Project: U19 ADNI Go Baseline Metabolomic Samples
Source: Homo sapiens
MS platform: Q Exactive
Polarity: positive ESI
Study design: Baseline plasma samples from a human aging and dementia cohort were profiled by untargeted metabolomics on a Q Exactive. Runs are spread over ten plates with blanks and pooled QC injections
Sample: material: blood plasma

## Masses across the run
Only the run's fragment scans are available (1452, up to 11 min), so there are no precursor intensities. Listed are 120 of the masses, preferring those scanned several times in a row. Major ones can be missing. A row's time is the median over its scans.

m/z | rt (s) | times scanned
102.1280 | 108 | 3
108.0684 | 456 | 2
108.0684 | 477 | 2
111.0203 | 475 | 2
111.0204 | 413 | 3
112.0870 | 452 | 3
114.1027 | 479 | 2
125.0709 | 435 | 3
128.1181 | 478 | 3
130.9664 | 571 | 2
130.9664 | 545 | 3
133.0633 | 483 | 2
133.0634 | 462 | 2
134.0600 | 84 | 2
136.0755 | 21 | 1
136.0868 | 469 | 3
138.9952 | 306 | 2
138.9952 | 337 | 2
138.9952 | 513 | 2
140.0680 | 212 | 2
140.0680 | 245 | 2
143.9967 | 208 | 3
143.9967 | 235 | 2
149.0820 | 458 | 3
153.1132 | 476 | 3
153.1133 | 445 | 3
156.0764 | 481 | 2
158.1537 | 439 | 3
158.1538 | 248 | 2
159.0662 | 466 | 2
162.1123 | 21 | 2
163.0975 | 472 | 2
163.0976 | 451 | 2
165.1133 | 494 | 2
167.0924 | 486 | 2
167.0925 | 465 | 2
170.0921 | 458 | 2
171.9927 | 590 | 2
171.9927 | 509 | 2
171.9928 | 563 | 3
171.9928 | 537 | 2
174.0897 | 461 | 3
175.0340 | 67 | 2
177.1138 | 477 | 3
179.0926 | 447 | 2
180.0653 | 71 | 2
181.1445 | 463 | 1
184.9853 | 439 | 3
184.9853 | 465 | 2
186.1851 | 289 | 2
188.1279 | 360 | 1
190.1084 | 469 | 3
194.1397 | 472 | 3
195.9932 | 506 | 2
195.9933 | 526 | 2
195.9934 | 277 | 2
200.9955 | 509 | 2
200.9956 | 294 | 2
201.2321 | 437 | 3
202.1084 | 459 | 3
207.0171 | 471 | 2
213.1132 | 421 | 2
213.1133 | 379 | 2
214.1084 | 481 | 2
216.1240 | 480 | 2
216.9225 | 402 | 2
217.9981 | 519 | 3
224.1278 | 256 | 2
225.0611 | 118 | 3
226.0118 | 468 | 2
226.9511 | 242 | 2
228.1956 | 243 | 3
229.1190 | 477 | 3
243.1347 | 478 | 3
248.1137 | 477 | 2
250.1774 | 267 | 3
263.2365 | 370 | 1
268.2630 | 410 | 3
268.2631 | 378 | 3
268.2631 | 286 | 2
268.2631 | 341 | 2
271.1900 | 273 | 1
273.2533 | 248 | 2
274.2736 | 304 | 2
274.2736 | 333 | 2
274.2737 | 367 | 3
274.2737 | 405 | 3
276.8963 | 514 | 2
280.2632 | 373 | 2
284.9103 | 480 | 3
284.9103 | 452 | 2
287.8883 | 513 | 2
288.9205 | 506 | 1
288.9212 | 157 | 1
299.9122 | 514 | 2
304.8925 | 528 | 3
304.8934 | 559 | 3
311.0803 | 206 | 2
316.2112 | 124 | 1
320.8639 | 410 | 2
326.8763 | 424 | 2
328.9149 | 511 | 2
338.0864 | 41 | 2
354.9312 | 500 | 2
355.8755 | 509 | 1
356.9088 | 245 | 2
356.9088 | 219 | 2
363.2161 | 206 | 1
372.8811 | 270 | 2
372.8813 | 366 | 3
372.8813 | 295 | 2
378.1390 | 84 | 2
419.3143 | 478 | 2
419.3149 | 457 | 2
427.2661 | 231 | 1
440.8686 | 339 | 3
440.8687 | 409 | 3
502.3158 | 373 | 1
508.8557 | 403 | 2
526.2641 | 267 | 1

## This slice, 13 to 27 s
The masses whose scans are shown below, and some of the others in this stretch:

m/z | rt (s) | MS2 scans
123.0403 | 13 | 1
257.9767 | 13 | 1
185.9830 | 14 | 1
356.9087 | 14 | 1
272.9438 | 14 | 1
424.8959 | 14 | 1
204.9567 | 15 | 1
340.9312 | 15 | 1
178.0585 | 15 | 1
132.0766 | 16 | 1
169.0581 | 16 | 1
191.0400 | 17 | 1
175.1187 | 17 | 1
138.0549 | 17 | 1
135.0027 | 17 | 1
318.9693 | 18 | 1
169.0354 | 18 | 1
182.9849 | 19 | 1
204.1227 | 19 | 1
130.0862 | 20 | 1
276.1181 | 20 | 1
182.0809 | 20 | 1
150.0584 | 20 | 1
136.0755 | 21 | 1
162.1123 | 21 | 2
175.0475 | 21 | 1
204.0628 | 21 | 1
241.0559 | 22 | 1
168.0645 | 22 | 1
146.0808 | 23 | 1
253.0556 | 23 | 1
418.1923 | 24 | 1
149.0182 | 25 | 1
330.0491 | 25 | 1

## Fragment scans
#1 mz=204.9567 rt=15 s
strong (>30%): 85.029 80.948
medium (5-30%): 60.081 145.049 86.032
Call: Reads as inorganic or metal-containing ion. A better scan would help confirm this.

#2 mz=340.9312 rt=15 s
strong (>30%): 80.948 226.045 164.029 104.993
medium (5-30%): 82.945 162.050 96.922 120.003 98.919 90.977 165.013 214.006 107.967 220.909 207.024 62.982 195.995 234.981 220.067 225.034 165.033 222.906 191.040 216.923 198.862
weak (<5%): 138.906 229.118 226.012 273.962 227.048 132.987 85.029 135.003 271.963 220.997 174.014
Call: Reads as inorganic or metal-containing ion. A better scan would help confirm this.

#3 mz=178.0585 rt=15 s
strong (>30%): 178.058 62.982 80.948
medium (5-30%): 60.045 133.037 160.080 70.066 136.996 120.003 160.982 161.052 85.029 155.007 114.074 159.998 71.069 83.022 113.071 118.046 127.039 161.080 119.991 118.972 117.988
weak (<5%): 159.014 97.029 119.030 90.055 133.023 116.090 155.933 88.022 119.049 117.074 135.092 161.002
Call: Ion formula probably C6H9N3NaO2+.

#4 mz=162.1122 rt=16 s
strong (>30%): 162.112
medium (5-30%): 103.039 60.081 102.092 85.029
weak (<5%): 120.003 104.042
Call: Ion formula C7H16NO3+; adduct and structure open.
Peaks:
60.081 = C3H10N+
85.029 = C4H5O2+
102.092 = C5H12NO+ loss of C2H4O2
103.039 = C4H7O3+ loss of C3H9N
162.112 = C7H16NO3+ precursor

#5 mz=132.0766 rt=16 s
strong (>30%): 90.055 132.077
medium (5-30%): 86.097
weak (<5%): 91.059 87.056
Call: Likely Creatine, CN(CC(=O)O)C(=N)N (C4H9N3O2, [M+H]+). Likely class: Carboxylic acids and derivatives.
Peaks:
90.055 = C3H8NO2+ loss of CH2N2
132.077 = C4H10N3O2+ precursor
Structure candidates for C4H9N3O2 [M+H]+, most likely first:
89% Creatine, CN(CC(=O)O)C(=N)N
11% none of these

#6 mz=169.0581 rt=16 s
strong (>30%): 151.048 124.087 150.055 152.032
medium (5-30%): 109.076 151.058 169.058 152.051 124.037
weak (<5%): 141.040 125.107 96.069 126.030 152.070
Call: Likely Glutamine, NC(=O)CCC(N)C(=O)O (C5H10N2O3, [M+Na]+).

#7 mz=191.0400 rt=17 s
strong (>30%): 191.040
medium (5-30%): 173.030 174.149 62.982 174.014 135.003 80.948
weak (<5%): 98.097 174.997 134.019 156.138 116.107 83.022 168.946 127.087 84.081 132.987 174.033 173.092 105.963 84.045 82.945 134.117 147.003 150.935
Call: Comes out with scan 6, and together they fit one molecule, C5H10N2O3, as [M+Na]+ there and [M+2Na-H]+ here. From this scan alone: Precursor loses NH3 to 174.014, H2O to 173.030. Formula: undetermined. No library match.

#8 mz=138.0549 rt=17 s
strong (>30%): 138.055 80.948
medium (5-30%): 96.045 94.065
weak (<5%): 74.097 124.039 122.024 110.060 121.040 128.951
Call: Ion formula probably C7H8NO2+.

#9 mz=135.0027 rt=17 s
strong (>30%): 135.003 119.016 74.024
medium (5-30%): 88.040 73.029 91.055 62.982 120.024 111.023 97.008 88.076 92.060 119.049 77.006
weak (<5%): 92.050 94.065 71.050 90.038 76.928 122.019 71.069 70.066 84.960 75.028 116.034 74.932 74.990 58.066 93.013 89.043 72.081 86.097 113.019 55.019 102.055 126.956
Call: Formula: undetermined. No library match.

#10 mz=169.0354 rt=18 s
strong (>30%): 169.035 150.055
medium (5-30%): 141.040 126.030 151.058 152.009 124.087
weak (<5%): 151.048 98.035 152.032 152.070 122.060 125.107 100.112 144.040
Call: Tentatively Uric acid, O=c1[nH]c(=O)c2[nH]c(O)nc2[nH]1 (C5H4N4O3, [M+H]+).

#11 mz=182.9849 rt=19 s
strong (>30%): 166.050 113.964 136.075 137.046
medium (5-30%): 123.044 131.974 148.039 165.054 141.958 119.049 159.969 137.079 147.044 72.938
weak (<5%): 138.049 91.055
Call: Likely iron adduct ion: FeC5H7N2O2+.

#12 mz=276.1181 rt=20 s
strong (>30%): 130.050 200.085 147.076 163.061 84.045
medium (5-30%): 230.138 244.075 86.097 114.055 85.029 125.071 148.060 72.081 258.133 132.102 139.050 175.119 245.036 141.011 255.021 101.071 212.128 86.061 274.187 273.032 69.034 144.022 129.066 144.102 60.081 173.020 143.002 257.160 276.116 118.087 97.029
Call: Ion formula probably C10H18N3O6+.
Peaks:
60.081 = C3H10N+
69.034 = C4H5O+
72.081 = C4H10N+
84.045 = C4H6NO+
85.029 = C4H5O2+
86.061 = C4H8NO+
86.097 = C5H12N+
97.029 = C5H5O2+
101.071 = C4H9N2O+
114.055 = C5H8NO2+
118.087 = C5H12NO2+
125.071 = C6H9N2O+
129.066 = C5H9N2O2+
130.050 = C5H8NO3+
132.102 = C6H14NO2+
139.050 = C6H7N2O2+
144.102 = C7H14NO2+
147.076 = C5H11N2O3+
148.060 = C5H10NO4+
173.020 = C5H5N2O5+
276.116 = C10H18N3O6+ precursor

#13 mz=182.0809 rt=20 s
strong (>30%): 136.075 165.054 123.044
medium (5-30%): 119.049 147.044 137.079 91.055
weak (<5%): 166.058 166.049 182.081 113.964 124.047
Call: Putatively Tyrosine (C9H11NO3, [M+H]+): NC(Cc1ccc(O)cc1)C(=O)O.
Peaks:
91.055 = C7H7+ loss of C2H5NO3
119.049 = C8H7O+ loss of CH5NO2
123.044 = C7H7O2+ loss of C2H5NO
136.075 = C8H10NO+ loss of CH2O2
147.044 = C9H7O2+ loss of H2O + NH3
165.054 = C9H9O3+ loss of NH3
182.081 = C9H12NO3+ precursor

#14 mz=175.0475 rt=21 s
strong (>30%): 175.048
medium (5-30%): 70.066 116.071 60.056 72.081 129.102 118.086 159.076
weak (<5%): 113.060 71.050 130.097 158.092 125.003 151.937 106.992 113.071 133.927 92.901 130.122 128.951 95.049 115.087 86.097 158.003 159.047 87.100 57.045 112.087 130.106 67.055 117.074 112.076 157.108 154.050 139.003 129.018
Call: Ion formula probably C7H8N2NaO2+. This ion alone may not settle the call.

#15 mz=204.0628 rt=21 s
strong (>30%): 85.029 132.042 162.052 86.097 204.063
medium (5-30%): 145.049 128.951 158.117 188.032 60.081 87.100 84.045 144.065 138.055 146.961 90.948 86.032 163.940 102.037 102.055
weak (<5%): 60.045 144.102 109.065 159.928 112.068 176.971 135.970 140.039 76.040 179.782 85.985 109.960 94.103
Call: Comes out with scan 13, and together they fit one molecule, C9H11NO3, as [M+H]+ there and [M+Na]+ here. The ion is then C9H11NNaO3+.
Peaks:
60.045 = C2H6NO+
84.045 = C4H6NO+
85.029 = C4H5O2+
102.055 = C4H8NO2+
109.065 = C7H9O+ loss of C2H2NNaO2
132.042 = C6H7NNaO+ loss of C3H4O2
138.055 = C7H8NO2+ loss of C2H3NaO
144.065 = C6H10NO3+ loss of C3HNa
145.049 = C7H8NNaO+•
162.052 = C7H9NNaO2+ loss of C2H2O
188.032 = C8H7NNaO3+ loss of CH4
204.063 = C9H11NNaO3+ precursor

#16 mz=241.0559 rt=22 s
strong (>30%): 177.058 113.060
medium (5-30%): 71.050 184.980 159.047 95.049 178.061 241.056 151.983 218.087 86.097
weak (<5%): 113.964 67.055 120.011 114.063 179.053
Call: Tentative formulas, best first: C8H17O4S2+ 0.57. Top candidate: [M+H]+ of C8H16O4S2. Assuming C8H17O4S2+: assigned product ions: 177.058 C7H13O3S+, 159.047 C7H11O2S+, 113.060 C6H9O2+, 95.049 C6H7O+, 71.050 C4H7O+, 67.055 C5H7+. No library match.

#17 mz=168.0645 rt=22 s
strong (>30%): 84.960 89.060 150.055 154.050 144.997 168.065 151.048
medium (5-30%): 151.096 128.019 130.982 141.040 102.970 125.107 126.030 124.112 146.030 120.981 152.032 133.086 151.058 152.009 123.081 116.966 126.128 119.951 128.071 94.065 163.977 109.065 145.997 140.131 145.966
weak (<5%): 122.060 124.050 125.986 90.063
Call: Ion formula probably C8H10NO3+. Much of the strong signal is not assigned to this ion.

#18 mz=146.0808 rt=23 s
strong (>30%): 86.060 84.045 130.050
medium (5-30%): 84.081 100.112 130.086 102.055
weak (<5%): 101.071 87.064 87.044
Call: Likely 4-acetamidobutanoate, CC(=O)NCCCC(=O)O (C6H11NO3, [M+H]+). Likely class: Carboxylic acids and derivatives.
Peaks:
84.045 = C4H6NO+ loss of C2H6O2
84.081 = C5H10N+ loss of CH2O3
86.060 = C4H8NO+ from *CCNC(C)=O
87.044 = C4H7O2+ from *CCCC(=O)O
102.055 = C4H8NO2+ loss of C2H4O
130.050 = C5H8NO3+ loss of CH4
Structure candidates for C6H11NO3 [M+H]+, most likely first:
83% 4-acetamidobutanoate, CC(=O)NCCCC(=O)O
17% none of these

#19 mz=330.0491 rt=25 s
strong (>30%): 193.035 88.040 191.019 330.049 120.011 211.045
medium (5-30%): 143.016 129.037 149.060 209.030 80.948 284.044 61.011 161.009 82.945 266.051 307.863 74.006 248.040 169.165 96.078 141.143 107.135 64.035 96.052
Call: Precursor loses CH2O2 to 284.044. By mass alone: 88.040 C3H6NO2+. Formula: undetermined. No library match.

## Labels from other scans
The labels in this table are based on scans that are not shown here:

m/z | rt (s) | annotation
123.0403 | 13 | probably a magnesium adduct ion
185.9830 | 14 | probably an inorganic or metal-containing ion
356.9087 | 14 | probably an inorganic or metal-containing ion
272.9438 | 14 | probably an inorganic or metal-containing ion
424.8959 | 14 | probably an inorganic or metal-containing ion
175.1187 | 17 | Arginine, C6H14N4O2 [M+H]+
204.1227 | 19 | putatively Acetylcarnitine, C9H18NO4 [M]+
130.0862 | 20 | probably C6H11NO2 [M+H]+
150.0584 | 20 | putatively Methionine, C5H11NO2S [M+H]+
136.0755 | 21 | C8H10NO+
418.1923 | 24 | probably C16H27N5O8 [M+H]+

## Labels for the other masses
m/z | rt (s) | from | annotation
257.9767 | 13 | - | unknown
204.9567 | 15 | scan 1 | probably an inorganic or metal-containing ion
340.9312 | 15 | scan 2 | probably an inorganic or metal-containing ion
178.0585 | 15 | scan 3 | tentatively C6H9N3NaO2+
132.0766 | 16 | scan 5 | likely Creatine, C4H9N3O2 [M+H]+
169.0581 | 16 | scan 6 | likely Glutamine, C5H10N2O3 [M+Na]+
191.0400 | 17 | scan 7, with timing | probably [M+2Na-H]+ of the molecule that gives 169.0581 (likely Glutamine)
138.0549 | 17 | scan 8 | tentatively C7H8NO2+
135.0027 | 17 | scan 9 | unknown
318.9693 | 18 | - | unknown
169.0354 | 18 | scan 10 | tentatively Uric acid, C5H4N4O3 [M+H]+
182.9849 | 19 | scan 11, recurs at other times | probably an iron adduct ion (perhaps background, or a peak's tail)
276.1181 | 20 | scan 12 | tentatively C10H18N3O6+
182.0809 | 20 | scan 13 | putatively Tyrosine, C9H11NO3 [M+H]+
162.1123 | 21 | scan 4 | C7H16NO3+
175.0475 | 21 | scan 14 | tentatively C7H8N2NaO2+
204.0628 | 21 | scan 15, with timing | probably [M+Na]+ of the molecule that gives 182.0809 (putatively Tyrosine)
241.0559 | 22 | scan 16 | unknown
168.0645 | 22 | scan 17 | tentatively C8H10NO3+ (the spectrum may be mixed)
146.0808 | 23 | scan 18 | likely 4-acetamidobutanoate, C6H11NO3 [M+H]+
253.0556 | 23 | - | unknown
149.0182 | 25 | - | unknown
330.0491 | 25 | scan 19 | unknown

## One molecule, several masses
- At 16 s, 2 masses probably come from one molecule, likely Glutamine (C5H10N2O3): 169.0581 [M+Na]+ and 191.0400 [M+2Na-H]+.
- At 20 s, 2 masses probably come from one molecule, putatively Tyrosine (C9H11NO3): 182.0809 [M+H]+ and 204.0628 [M+Na]+.